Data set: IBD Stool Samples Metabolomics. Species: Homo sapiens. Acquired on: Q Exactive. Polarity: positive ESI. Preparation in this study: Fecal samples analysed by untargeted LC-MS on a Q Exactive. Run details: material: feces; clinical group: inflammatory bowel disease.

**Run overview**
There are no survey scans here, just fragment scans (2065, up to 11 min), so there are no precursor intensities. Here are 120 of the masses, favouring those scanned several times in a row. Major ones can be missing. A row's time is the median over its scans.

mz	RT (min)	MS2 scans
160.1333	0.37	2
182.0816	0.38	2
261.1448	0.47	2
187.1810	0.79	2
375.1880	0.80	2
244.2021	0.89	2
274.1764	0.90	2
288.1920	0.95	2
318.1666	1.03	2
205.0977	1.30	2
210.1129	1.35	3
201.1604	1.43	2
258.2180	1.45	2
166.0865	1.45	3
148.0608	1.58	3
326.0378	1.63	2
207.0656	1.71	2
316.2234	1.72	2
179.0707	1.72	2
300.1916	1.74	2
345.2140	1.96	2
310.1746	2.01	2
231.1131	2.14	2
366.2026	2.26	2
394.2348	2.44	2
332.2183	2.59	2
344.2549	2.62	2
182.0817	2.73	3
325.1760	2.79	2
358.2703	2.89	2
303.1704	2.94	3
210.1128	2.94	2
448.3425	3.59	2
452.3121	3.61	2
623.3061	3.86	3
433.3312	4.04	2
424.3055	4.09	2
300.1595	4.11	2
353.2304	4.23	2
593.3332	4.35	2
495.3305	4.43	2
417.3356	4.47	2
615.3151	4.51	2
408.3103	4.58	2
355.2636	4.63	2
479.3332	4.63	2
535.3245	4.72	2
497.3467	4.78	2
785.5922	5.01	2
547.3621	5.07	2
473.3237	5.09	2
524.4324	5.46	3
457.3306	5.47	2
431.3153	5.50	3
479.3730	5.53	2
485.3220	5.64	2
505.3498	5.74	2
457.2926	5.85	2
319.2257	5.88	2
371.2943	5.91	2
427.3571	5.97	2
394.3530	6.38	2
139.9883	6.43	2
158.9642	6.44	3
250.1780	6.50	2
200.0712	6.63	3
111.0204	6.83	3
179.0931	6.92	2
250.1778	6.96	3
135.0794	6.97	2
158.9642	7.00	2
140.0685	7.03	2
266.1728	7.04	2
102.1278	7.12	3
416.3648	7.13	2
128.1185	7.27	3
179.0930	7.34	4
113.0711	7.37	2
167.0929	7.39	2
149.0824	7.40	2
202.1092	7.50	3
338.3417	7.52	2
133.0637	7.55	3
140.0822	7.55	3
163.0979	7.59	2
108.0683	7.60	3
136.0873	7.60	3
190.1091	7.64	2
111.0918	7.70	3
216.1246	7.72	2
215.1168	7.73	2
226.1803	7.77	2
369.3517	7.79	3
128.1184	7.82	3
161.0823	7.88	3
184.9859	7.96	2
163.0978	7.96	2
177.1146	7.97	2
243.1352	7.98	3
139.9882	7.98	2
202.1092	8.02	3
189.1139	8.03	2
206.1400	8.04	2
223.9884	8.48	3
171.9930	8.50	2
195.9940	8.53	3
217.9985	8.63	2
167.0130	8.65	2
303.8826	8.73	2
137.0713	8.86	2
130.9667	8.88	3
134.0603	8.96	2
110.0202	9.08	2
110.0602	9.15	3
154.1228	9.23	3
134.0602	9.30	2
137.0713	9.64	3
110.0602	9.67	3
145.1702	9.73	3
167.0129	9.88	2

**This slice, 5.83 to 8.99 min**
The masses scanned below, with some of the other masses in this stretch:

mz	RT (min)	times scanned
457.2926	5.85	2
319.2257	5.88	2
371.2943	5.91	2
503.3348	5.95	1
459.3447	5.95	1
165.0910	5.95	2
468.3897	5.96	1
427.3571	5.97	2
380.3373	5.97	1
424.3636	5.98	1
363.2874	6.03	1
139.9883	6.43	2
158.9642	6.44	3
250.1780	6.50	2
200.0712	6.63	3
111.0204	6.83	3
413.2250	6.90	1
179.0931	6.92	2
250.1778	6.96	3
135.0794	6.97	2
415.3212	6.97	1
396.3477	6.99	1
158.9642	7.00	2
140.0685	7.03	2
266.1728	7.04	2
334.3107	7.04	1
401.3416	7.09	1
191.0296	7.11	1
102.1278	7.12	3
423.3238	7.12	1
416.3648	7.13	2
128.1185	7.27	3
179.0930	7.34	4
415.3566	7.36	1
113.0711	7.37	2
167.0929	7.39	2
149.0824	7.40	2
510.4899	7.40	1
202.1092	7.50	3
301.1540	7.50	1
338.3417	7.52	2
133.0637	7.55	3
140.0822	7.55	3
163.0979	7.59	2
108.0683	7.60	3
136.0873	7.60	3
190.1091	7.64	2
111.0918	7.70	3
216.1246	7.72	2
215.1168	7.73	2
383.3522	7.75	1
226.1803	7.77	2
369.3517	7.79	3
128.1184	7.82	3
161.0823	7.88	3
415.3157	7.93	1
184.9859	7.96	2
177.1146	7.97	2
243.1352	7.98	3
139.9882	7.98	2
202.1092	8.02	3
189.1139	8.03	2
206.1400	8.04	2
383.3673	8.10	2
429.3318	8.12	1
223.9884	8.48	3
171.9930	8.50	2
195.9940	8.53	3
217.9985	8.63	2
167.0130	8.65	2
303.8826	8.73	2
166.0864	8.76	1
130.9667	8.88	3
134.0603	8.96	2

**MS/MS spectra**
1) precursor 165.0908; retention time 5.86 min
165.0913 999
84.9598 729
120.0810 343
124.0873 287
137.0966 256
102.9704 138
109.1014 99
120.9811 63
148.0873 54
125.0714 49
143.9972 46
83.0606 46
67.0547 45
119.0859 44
Losses from the precursor: CO to 137.0966. Fragments with one fitting formula: 148.0873 C8H10N3+, 137.0966 C9H13O+, 125.0714 C6H9N2O+, 124.0873 C6H10N3+, 120.0810 C8H10N+, 119.0859 C9H11+, 109.1014 C8H13+, 67.0547 C5H7+. Often a marker: 120.0810 (phenylalanine immonium); isomers are possible.

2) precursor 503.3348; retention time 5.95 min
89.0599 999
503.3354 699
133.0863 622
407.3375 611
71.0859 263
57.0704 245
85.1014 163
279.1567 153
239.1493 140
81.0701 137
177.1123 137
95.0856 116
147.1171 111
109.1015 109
Ion formula probably C28H48NaO6+. This scan alone may not settle the call.
Peak assignments:
- 503.3354 precursor
- 279.1567 C14H24NaO4+
- 239.1493 C10H23O6+
- 147.1171 C11H15+
- 109.1015 C8H13+
- 95.0856 C7H11+
- 85.1014 C6H13+
- 81.0701 C6H9+
- 71.0859 C5H11+
- 57.0704 C4H9+

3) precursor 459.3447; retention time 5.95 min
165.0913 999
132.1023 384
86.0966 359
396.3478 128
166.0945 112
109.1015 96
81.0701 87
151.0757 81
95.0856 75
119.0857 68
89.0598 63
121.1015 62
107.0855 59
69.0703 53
Fragments with one fitting formula: 151.0757 C9H11O2+, 132.1023 C6H14NO2+, 121.1015 C9H13+, 119.0857 C9H11+, 109.1015 C8H13+, 107.0855 C8H11+, 95.0856 C7H11+, 89.0598 C4H9O2+, 86.0966 C5H12N+, 81.0701 C6H9+, 69.0703 C5H9+. Often a marker: 86.0966 (leucine or isoleucine immonium); isomers are possible. Ranked ion formulas (unconfirmed): C24H47N2O6+, score 0.11.

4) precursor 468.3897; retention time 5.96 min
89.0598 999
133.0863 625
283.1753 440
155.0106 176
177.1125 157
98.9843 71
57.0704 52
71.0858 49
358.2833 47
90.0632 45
Ion C24H54NO7+, likely [M+NH4]+ of C24H50O7; structure open. Likely class: Organooxygen compounds.
Peak assignments:
- 283.1753 C12H27O7+ (loss of C12H27N)
- 71.0858 C5H11+
- 57.0704 C4H9+
Ranked candidates for C24H50O7 [M+NH4]+:
- Hexaethylene glycol monododecyl ether, CCCCCCCCCCCCOCCOCCOCCOCCOCCOCCO: 16%
- CCCCCCCC(CCCC)OCCOCCOCCOCCOCCOCCO: 6%
- CCCCCCCCCCC(C)OCCOCCOCCOCCOCCOCCO (in silico): 5%
- not listed: 73%

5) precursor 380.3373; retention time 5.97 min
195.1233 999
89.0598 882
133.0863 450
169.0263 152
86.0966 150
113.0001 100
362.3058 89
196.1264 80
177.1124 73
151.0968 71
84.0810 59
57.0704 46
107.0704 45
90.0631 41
[M+NH4]+ of C20H42O5; a weak lead is 3,6,9,12-Tetraoxatetracosan-1-ol, CCCCCCCCCCCCOCCOCCOCCOCCO or something close to it. Likely class: Organooxygen compounds.
Peak assignments:
- 195.1233 C8H19O5+ (loss of C12H27N)
- 151.0968 C6H15O4+
- 107.0704 C4H11O3+
- 57.0704 C4H9+

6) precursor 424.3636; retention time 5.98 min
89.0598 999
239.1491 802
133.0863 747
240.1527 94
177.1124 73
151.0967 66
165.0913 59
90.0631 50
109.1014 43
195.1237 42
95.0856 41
Likely Laureth-5, CCCCCCCCCCCCOCCOCCOCCOCCOCCO or a close isomer (C22H46O6, [M+NH4]+). Likely class: Organooxygen compounds.
Peak assignments:
- 239.1491 C10H23O6+ (loss of C12H27N)
- 195.1237 C8H19O5+
- 165.0913 C10H13O2+
- 151.0967 C6H15O4+
- 109.1014 C8H13+
- 95.0856 C7H11+
Ranked candidates for C22H46O6 [M+NH4]+:
- Laureth-5, CCCCCCCCCCCCOCCOCCOCCOCCOCCO: 48%
- CCCCCCCCCCC(C)OCCOCCOCCOCCOCCO: 17%
- CCCCCCCCCC(CC)OCCOCCOCCOCCOCCO: 9%
- CCCCCCCC(CCCC)OCCOCCOCCOCCOCCO: 4%
- not listed: 22%

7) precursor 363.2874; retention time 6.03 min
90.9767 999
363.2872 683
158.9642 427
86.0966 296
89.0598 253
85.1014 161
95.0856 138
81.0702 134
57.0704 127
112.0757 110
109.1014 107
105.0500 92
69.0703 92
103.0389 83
Fragments with one fitting formula: 112.0757 C6H10NO+, 109.1014 C8H13+, 103.0389 C4H7O3+, 95.0856 C7H11+, 89.0598 C4H9O2+, 86.0966 C5H12N+, 85.1014 C6H13+, 81.0702 C6H9+, 69.0703 C5H9+, 57.0704 C4H9+. Often a marker: 89.0598 (polyethylene glycol unit), 86.0966 (leucine or isoleucine immonium); isomers are possible.

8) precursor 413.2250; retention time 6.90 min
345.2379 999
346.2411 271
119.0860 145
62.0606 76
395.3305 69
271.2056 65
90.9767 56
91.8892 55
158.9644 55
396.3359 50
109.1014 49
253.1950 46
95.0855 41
Fragments with one fitting formula: 119.0860 C9H11+, 62.0606 C2H8NO+.

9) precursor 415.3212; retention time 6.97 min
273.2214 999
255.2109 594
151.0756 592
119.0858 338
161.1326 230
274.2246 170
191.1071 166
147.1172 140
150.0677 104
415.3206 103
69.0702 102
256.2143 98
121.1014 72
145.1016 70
Ion C27H43O3+, likely [M+H]+ of C27H42O3; structure open.
Peak assignments:
- 415.3206 precursor
- 273.2214 C19H29O+ (loss of C8H14O2)
- 255.2109 C19H27+ (loss of C8H16O3)
- 191.1071 C12H15O2+
- 161.1326 C12H17+
- 151.0756 C9H11O2+
- 150.0677 C9H10O2+•
- 147.1172 C11H15+
- 145.1016 C11H13+
- 121.1014 C9H13+
- 119.0858 C9H11+
- 69.0702 C5H9+

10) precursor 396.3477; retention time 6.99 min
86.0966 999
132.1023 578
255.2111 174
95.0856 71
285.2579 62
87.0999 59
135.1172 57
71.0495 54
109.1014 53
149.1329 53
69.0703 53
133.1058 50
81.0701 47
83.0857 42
Ion C24H46NO3+, likely [M+H]+ of C24H45NO3; structure open. Likely class: Carboxylic acids and derivatives.
Peak assignments:
- 285.2579 C21H33+
- 149.1329 C11H17+
- 135.1172 C10H15+
- 132.1023 C6H14NO2+
- 109.1014 C8H13+
- 95.0856 C7H11+
- 86.0966 C5H12N+
- 83.0857 C6H11+
- 81.0701 C6H9+
- 71.0495 C4H7O+
- 69.0703 C5H9+

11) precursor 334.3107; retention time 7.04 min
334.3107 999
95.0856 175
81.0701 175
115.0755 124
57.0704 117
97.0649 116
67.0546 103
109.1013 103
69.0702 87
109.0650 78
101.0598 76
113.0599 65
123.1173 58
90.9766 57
Composition C22H40NO+; not identified further.
Peak assignments:
- 334.3107 precursor
- 123.1173 C9H15+
- 109.1013 C8H13+
- 109.0650 C7H9O+
- 97.0649 C6H9O+
- 95.0856 C7H11+
- 81.0701 C6H9+
- 69.0702 C5H9+
- 67.0546 C5H7+
- 57.0704 C4H9+

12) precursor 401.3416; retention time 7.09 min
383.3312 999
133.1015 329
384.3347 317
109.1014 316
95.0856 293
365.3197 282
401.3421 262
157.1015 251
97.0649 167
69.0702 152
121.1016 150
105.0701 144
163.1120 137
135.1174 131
Ion C27H45O2+, likely [M+H]+ of C27H44O2; structure open.
Peak assignments:
- 401.3421 precursor
- 383.3312 C27H43O+ (loss of H2O)
- 365.3197 C27H41+ (loss of 2 H2O)
- 163.1120 C11H15O+
- 157.1015 C12H13+
- 135.1174 C10H15+
- 133.1015 C10H13+
- 121.1016 C9H13+
- 109.1014 C8H13+
- 105.0701 C8H9+
- 97.0649 C6H9O+
- 95.0856 C7H11+
- 69.0702 C5H9+
Ranked candidates for C27H44O2 [M+H]+:
- alfacalcidol, C=C1C(=CC=C2CCCC3(C)C2CCC3C(C)CCCC(C)C)CC(O)CC1O: 38%
- C=C1CCC(O)CC1=CC=C1C(O)CCC2(C)C1CCC2C(C)CCCC(C)C: 9%
- CC(C)CCCC(C)C1CCC2C3CC(O)C4=CC(=O)CCC4(C)C3CCC12C: 9%
- 25-Hydroxytachysterol 3, CC1=C(C=CC2=CCCC3(C)C2CCC3C(C)CCCC(C)(C)O)CC(O)CC1: 4%
- not listed: 40%

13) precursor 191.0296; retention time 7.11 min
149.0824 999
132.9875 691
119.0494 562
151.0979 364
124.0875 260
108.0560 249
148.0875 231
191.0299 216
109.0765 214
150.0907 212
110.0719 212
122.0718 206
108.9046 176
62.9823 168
No annotation.

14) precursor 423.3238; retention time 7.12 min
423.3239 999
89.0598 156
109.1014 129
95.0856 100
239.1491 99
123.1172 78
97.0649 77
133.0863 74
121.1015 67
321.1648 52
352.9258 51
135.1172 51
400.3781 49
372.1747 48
Appears at about the same time as scan 12, and together they fit one molecule, C27H44O2, as [M+H]+ there and [M+Na]+ here. So this ion is probably C27H44NaO2+.
Peak assignments:
- 423.3239 precursor
- 135.1172 C10H15+
- 123.1172 C9H15+
- 121.1015 C9H13+
- 109.1014 C8H13+
- 97.0649 C6H9O+
- 95.0856 C7H11+

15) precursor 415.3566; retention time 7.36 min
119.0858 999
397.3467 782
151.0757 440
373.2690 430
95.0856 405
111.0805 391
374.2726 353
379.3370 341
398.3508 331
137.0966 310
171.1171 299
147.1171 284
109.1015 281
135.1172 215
Composition C28H47O2+; not identified further.
Peak assignments:
- 397.3467 C28H45O+ (loss of H2O)
- 379.3370 C28H43+ (loss of 2 H2O)
- 171.1171 C13H15+
- 151.0757 C9H11O2+
- 147.1171 C11H15+
- 137.0966 C9H13O+
- 135.1172 C10H15+
- 119.0858 C9H11+
- 111.0805 C7H11O+
- 109.1015 C8H13+
- 95.0856 C7H11+

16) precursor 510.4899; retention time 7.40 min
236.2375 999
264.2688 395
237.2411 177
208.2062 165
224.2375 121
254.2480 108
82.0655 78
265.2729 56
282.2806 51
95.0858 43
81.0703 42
Cer 32:1;O2, C32H63NO3, [M+H]+; ceramide by its class-specific fragments. Sum composition; the individual chains are not resolved.
Peak assignments:
- 282.2806 C18H36NO+
- 264.2688 C18H34N+
- 254.2480 C16H32NO+
- 236.2375 C16H30N+
- 224.2375 C15H30N+
- 208.2062 C14H26N+
- 95.0858 C7H11+
- 82.0655 C5H8N+
- 81.0703 C6H9+

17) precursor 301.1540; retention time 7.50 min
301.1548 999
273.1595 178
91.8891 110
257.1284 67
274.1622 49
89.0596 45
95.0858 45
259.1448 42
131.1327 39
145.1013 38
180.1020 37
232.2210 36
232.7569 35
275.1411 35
Ion formula probably C17H21N2O3+. This scan alone may not settle the call.
Peak assignments:
- 301.1548 precursor
- 273.1595 C16H21N2O2+ (loss of CO)
- 259.1448 C15H19N2O2+ (loss of C2H2O)
- 257.1284 C15H17N2O2+ (loss of C2H4O)
- 180.1020 C10H14NO2+ (loss of C7H7NO)
- 145.1013 C11H13+ (loss of C6H8N2O3)
- 95.0858 C7H11+

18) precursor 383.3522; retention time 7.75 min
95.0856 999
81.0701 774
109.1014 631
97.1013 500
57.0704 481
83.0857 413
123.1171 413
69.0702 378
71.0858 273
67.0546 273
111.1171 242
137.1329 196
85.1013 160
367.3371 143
Composition C24H47O3+; not identified further.
Peak assignments:
- 137.1329 C10H17+
- 123.1171 C9H15+
- 111.1171 C8H15+
- 109.1014 C8H13+
- 97.1013 C7H13+
- 95.0856 C7H11+
- 85.1013 C6H13+
- 83.0857 C6H11+
- 81.0701 C6H9+
- 71.0858 C5H11+
- 69.0702 C5H9+
- 67.0546 C5H7+
- 57.0704 C4H9+

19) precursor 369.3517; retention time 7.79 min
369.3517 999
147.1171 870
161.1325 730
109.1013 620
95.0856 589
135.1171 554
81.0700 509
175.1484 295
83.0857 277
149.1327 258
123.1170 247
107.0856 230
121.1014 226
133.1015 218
Composition C27H45+; not identified further. Likely class: Steroids and steroid derivatives.
Peak assignments:
- 369.3517 precursor
- 175.1484 C13H19+ (loss of C14H26)
- 161.1325 C12H17+
- 149.1327 C11H17+
- 147.1171 C11H15+
- 135.1171 C10H15+
- 133.1015 C10H13+
- 123.1170 C9H15+
- 121.1014 C9H13+
- 109.1013 C8H13+
- 107.0856 C8H11+
- 95.0856 C7H11+
- 83.0857 C6H11+
- 81.0700 C6H9+

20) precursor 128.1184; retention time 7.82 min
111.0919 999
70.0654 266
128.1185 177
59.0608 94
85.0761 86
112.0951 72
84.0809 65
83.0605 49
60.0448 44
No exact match. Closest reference: 1-Methylhistamine, Cn1cnc(CCN)c1 ([M+H]+ 126.1026), shifted by +2.0157 (+H2). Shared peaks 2, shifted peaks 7. Ion C6H14N3+, neutral C6H13N3. Treat the relationship as a lead only.
Peak assignments:
- 128.1185 precursor
- 111.0919 C6H11N2+ (loss of NH3)
- 84.0809 C5H10N+ (loss of CH4N2)
- 83.0605 C4H7N2+ (loss of C2H7N)
- 70.0654 C4H8N+ (loss of C2H6N2)

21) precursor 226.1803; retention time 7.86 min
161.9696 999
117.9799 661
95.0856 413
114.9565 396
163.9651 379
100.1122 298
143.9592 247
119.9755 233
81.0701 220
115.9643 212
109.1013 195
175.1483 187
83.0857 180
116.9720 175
Ion formula probably C13H24NO2+. This ion alone may not settle the call. Much of the strong signal is not assigned to this ion.

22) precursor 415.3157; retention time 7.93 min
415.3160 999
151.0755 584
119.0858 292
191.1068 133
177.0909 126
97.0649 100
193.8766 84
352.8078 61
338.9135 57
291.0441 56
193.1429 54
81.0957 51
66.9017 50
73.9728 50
Fragments with one fitting formula: 119.0858 C9H11+, 97.0649 C6H9O+. Ranked ion formulas (unconfirmed): C22H43N2O5+, score 0.18.

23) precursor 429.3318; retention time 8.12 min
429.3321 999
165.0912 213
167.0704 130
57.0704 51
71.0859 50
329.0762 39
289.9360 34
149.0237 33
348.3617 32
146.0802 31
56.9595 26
Fragments with one fitting formula: 71.0859 C5H11+, 57.0704 C4H9+. Ranked ion formulas (unconfirmed): C23H45N2O5+, score 0.44.

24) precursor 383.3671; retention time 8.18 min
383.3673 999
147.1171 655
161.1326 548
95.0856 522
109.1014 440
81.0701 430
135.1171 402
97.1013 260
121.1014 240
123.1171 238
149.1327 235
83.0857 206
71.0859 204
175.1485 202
Composition C28H47+; not identified further.
Peak assignments:
- 383.3673 precursor
- 175.1485 C13H19+
- 161.1326 C12H17+
- 149.1327 C11H17+
- 147.1171 C11H15+
- 135.1171 C10H15+
- 123.1171 C9H15+
- 121.1014 C9H13+
- 109.1014 C8H13+
- 97.1013 C7H13+
- 95.0856 C7H11+
- 83.0857 C6H11+
- 81.0701 C6H9+
- 71.0859 C5H11+
Ranked candidates:
- Campesterol, CC(C)C(C)CCC(C)C1CCC2C3CC=C4CC(O)CCC4(C)C3CCC12C as [M+H-H2O]+: 26%
- 6alpha-hydroxycampestanol, CC(C)C(C)CCC(C)C1CCC2C3CC(O)C4CC(O)CCC4(C)C3CCC12C as [M+H-2H2O]+: 4%
- not listed: 70%

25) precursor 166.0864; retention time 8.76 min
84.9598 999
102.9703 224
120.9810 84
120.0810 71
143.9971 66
Composition C9H12NO2+; not identified further. Much of the strong signal is not assigned to this ion.

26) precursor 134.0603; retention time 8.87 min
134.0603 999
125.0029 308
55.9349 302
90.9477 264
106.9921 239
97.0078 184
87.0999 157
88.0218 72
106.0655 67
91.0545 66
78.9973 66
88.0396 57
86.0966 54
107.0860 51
Composition C8H8NO+; not identified further. Much of the strong signal is not assigned to this ion.

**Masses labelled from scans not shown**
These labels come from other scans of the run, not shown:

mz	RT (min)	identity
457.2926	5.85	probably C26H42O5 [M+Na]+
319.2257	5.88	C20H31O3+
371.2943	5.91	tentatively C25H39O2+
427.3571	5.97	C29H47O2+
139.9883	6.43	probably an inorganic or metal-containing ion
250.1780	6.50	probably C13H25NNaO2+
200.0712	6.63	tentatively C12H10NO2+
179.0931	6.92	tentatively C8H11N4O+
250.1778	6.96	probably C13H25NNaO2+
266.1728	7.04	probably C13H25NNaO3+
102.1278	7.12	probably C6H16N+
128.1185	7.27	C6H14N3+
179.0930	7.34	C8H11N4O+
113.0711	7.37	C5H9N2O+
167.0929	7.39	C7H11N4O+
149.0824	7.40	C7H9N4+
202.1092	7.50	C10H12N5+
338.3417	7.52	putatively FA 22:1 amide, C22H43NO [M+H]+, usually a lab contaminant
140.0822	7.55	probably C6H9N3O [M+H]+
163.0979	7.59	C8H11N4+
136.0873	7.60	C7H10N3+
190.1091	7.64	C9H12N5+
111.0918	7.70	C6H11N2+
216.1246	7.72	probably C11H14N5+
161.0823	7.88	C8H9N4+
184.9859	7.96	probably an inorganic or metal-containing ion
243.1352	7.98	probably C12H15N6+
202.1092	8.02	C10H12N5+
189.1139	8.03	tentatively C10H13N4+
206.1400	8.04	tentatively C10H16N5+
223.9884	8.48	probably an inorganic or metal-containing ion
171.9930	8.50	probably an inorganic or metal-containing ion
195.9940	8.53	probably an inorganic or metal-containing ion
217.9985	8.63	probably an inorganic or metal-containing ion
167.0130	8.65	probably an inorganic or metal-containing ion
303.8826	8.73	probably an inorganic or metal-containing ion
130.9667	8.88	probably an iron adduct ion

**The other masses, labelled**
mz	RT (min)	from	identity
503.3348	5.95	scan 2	tentatively C28H48NaO6+
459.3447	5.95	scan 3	unlabelled
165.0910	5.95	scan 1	unlabelled
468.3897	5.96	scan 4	probably C24H50O7 [M+NH4]+
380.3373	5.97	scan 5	tentatively 3,6,9,12-Tetraoxatetracosan-1-ol or an isomer, C20H42O5 [M+NH4]+, usually a lab contaminant
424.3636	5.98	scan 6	likely Laureth-5 or an isomer, C22H46O6 [M+NH4]+, usually a lab contaminant
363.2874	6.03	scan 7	unlabelled
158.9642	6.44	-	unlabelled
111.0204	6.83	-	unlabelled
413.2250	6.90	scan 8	unlabelled
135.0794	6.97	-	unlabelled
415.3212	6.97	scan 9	probably C27H42O3 [M+H]+
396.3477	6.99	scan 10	probably C24H45NO3 [M+H]+
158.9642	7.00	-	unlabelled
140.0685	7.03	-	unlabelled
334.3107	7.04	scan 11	C22H40NO+
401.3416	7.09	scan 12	probably C27H44O2 [M+H]+
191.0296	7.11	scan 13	unlabelled
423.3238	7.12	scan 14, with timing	probably [M+Na]+ of the molecule that gives 401.3416 (C27H44O2)
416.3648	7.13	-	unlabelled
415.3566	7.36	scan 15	C28H47O2+
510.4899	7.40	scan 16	Cer 32:1;O2, C32H63NO3 [M+H]+
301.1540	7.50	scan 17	tentatively C17H21N2O3+
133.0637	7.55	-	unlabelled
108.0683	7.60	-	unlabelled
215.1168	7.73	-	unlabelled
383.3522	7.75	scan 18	C24H47O3+
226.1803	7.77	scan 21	tentatively C13H24NO2+ (the spectrum may be mixed)
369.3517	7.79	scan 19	C27H45+
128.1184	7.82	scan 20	probably C6H13N3 [M+H]+
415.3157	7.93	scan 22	unlabelled
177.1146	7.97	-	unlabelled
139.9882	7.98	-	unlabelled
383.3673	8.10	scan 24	C28H47+
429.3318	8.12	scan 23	unlabelled
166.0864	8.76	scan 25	probably C9H12NO2+ (the spectrum may be mixed)
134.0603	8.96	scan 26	probably C8H8NO+ (the spectrum may be mixed)

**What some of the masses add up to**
- At 7.09 min, 2 masses probably come from one molecule, C27H44O2: 401.3416 [M+H]+ and 423.3238 [M+Na]+.